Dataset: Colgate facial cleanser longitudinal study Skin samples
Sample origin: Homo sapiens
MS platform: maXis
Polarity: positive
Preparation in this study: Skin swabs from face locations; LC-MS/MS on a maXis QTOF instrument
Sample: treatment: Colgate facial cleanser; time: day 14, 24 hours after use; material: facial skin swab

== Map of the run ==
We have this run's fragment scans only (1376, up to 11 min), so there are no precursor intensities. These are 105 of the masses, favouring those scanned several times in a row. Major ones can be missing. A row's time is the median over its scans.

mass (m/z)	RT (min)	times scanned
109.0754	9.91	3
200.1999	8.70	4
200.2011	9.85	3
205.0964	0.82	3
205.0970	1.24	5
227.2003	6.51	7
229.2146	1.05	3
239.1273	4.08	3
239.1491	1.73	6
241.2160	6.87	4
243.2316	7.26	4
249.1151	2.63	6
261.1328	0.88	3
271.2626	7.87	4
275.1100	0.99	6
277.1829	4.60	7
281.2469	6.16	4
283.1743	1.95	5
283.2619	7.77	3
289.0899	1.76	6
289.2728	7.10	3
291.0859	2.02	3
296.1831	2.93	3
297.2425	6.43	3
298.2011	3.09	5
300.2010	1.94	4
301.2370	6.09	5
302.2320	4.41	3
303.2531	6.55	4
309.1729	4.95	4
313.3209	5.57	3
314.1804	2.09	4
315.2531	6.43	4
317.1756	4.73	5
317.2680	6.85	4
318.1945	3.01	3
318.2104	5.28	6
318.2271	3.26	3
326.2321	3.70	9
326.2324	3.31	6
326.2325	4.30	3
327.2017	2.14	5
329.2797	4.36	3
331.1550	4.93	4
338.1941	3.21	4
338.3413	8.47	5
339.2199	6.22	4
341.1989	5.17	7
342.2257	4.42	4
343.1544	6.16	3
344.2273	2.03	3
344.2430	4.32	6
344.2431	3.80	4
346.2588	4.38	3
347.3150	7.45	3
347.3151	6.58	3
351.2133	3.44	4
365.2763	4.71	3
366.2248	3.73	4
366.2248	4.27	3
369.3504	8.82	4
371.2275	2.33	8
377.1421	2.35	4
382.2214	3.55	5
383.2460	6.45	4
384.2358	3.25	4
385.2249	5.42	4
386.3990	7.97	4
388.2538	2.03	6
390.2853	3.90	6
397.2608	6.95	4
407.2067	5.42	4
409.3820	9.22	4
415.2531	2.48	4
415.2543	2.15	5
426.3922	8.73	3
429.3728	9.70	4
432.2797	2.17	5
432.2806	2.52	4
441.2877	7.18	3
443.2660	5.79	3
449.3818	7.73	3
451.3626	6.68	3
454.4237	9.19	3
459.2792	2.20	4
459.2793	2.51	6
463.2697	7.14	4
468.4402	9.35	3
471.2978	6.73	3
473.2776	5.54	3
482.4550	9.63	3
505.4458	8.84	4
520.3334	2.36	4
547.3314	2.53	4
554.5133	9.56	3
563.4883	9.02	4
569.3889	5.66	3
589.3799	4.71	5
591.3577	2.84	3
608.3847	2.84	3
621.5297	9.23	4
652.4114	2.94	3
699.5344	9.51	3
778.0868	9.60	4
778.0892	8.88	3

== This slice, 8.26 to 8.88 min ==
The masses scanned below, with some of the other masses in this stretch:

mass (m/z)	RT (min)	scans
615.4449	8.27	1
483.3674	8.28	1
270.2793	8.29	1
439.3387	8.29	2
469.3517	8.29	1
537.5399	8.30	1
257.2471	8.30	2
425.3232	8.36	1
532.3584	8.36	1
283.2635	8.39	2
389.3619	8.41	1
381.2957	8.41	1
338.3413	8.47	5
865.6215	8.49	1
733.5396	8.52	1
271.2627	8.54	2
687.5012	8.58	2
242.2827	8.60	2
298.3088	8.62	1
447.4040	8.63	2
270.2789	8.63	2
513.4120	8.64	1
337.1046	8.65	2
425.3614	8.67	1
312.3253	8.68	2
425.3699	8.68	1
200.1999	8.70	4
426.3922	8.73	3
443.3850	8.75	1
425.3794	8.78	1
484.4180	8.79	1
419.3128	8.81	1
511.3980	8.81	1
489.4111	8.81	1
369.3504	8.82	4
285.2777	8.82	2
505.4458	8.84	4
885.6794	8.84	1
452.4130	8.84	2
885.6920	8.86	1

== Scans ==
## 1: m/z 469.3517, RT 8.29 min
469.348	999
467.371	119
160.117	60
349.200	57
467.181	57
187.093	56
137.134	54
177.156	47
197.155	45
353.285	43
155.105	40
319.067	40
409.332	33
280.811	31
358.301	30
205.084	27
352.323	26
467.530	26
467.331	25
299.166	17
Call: Precursor loses C2H4O2 to 409.332. Small ions: 137.134 C10H17+.

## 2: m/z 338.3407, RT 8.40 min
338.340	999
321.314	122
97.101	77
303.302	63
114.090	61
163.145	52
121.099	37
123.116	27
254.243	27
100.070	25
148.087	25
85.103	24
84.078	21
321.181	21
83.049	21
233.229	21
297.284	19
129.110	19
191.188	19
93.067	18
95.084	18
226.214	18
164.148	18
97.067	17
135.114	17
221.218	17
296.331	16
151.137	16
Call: Likely the lipid FA 22:1 amide (C22H43NO, [M+H]+).

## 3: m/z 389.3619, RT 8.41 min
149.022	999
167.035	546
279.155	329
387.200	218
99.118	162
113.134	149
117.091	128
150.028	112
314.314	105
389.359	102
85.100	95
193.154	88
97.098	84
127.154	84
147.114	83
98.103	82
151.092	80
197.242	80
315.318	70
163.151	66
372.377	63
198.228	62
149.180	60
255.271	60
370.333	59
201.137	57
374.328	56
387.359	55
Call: Ion formula probably C23H49O4+.

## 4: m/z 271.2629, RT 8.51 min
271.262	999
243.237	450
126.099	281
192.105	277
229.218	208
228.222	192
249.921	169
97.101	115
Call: C17H35O2+; most likely C17H34O2 as [M+H]+. No structure assigned.

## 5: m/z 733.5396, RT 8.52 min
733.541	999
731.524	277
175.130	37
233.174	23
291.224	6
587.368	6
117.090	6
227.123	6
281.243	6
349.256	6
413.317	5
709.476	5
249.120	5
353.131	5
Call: Ion formula probably C38H78NaO11+. Another ion of the same compound would help confirm this.

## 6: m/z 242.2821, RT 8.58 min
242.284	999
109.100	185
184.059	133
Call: Ion formula probably C16H36N+. A better scan would help confirm this.

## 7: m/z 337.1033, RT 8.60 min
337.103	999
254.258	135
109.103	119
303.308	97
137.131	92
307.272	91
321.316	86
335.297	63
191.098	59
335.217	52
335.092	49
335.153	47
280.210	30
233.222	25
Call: Ion formula probably C18H18NaO5+. A better scan would help confirm this.

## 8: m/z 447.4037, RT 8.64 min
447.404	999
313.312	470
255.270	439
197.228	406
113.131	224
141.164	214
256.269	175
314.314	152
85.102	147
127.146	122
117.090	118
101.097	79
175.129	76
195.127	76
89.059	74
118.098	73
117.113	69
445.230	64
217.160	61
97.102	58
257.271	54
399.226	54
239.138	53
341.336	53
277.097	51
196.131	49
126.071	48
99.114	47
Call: C26H55O5+; most likely C26H54O5 as [M+H]+. No structure assigned. A better scan would help confirm this.
Annotated peaks:
- 447.404 C26H55O5+ precursor
- 313.312 C20H41O2+ (C6H14O3 lost)
- 255.270 C17H35O+ (C9H20O4 lost)
- 197.228 C14H29+
- 141.164 C10H21+
- 117.090 C6H13O2+
- 113.131 C8H17+
- 101.097 C6H13O+
- 97.102 C7H13+
- 85.102 C6H13+
Ranked candidates for C26H54O5 [M+H]+:
- 2-[2-[2-(2-octadecoxyethoxy)ethoxy]ethoxy]ethanol, CCCCCCCCCCCCCCCCCCOCCOCCOCCOCCO (0.31)
- 1-[2-[2-[2-(2-octoxyethoxy)ethoxy]ethoxy]ethoxy]decane, CCCCCCCCCCOCCOCCOCCOCCOCCCCCCCC (0.05)
- 1-[2-[2-[2-(2-hexoxyethoxy)ethoxy]ethoxy]ethoxy]dodecane, CCCCCCCCCCCCOCCOCCOCCOCCOCCCCCC (0.05)
- 1-[2-[2-[2-(2-pentoxyethoxy)ethoxy]ethoxy]ethoxy]tridecane, CCCCCCCCCCCCCOCCOCCOCCOCCOCCCCC (0.04)
- not listed (0.55)

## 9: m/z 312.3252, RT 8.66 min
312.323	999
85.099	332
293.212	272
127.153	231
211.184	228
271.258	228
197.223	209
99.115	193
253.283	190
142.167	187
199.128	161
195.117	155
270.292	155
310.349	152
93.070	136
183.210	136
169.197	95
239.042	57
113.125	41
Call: Small ions: 169.197 C12H25+, 93.070 C7H9+.

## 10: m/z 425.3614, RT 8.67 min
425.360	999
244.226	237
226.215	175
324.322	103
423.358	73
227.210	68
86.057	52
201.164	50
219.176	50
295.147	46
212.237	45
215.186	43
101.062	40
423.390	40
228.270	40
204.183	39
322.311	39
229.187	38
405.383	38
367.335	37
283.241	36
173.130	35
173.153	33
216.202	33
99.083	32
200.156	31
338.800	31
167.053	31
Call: Ion formula probably C26H49O4+. A better scan would help confirm this.

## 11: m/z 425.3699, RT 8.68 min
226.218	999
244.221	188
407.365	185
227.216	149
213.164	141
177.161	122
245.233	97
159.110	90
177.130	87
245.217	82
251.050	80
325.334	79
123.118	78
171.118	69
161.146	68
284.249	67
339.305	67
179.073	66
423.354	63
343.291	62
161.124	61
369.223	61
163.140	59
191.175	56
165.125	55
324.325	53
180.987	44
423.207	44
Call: Small ions: 171.118 C13H15+, 123.118 C9H15+.

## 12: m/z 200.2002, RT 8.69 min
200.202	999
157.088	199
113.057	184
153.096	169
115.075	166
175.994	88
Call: Ion formula probably C12H26NO+.

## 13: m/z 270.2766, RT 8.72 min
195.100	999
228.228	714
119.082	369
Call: Ion formula probably C17H36NO+. A better scan would help confirm this.

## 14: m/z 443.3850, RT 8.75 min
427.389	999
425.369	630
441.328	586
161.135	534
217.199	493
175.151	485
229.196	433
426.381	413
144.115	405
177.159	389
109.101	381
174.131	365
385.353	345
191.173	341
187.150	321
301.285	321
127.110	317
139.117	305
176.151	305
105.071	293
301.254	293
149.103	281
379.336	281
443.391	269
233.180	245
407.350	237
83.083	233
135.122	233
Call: Composition C30H51O2+; not identified further. A better scan would help confirm this. Much of the strong signal is not assigned to this ion.

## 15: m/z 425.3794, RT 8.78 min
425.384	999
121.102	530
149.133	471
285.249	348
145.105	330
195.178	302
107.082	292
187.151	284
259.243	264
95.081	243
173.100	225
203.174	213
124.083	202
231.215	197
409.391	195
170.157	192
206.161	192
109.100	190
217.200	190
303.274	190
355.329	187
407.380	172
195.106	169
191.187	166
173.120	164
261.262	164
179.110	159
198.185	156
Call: Small ions: 149.133 C11H17+, 121.102 C9H13+.

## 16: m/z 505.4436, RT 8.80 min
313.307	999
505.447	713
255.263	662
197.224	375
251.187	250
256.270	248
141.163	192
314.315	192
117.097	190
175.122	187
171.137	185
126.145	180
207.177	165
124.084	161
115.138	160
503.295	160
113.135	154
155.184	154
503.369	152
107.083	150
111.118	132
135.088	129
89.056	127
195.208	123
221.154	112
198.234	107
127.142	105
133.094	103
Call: Ion formula probably C29H61O6+. A better scan would help confirm this. Much of the strong signal is not assigned to this ion.

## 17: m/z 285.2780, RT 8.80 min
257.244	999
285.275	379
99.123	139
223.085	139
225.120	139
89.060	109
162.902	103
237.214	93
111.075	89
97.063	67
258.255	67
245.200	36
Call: Composition C18H37O2+; not identified further. A better scan would help confirm this. Much of the strong signal is not assigned to this ion.

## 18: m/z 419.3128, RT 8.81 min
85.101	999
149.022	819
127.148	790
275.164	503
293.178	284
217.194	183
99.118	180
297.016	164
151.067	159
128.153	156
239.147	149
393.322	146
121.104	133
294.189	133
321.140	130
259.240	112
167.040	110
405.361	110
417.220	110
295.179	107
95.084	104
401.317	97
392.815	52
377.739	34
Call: Composition C26H43O4+; not identified further. A better scan would help confirm this.

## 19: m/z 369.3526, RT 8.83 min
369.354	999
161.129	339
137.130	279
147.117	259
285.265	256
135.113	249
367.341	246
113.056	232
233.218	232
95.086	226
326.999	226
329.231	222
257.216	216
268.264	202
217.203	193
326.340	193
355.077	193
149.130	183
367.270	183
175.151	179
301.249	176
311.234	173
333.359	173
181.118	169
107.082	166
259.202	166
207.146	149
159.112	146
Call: Ion formula probably C27H45+. A better scan would help confirm this. Much of the strong signal is not assigned to this ion.

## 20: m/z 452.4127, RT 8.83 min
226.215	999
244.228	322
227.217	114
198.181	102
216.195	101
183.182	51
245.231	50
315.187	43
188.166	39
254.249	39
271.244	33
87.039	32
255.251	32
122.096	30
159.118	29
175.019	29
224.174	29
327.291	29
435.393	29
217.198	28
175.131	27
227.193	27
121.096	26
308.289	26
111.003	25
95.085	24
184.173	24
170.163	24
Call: Ion formula probably C28H54NO3+. A better scan would help confirm this.

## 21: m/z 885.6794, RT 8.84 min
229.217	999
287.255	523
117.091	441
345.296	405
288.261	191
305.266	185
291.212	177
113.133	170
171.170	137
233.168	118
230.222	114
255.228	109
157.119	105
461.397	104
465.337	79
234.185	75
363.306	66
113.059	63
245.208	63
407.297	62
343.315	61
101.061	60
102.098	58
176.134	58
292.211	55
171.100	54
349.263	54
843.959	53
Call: Small ions: 113.133 C8H17+, 101.061 C5H9O2+.

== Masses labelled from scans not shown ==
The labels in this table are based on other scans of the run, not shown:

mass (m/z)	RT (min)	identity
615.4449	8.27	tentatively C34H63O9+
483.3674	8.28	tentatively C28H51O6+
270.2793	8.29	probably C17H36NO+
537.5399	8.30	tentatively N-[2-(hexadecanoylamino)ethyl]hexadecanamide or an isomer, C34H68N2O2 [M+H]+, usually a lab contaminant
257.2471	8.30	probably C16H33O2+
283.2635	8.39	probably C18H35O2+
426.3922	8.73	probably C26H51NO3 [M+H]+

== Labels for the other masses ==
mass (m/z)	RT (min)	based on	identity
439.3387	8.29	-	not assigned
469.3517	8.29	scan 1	not assigned
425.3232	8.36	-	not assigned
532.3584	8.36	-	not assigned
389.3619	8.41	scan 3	tentatively C23H49O4+
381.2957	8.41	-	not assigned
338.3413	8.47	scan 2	likely FA 22:1 amide, C22H43NO [M+H]+, usually a lab contaminant
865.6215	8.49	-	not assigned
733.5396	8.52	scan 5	tentatively C38H78NaO11+
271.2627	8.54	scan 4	probably C17H34O2 [M+H]+
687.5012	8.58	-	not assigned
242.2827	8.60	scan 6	tentatively C16H36N+
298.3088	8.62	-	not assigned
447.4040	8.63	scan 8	probably C26H54O5 [M+H]+
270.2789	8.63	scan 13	tentatively C17H36NO+
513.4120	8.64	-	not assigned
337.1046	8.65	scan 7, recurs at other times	tentatively C18H18NaO5+ (perhaps background, or a peak's tail)
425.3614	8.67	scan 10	tentatively C26H49O4+
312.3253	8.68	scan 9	not assigned
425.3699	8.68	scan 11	not assigned
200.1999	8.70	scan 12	tentatively C12H26NO+
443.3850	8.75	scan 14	probably C30H51O2+ (the spectrum may be mixed)
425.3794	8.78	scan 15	not assigned
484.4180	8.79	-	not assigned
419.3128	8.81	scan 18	probably C26H43O4+
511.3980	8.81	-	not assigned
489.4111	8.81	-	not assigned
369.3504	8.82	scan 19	tentatively C27H45+ (the spectrum may be mixed)
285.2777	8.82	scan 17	probably C18H37O2+ (the spectrum may be mixed)
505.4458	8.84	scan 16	tentatively C29H61O6+ (the spectrum may be mixed)
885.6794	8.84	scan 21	not assigned
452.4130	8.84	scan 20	tentatively C28H54NO3+
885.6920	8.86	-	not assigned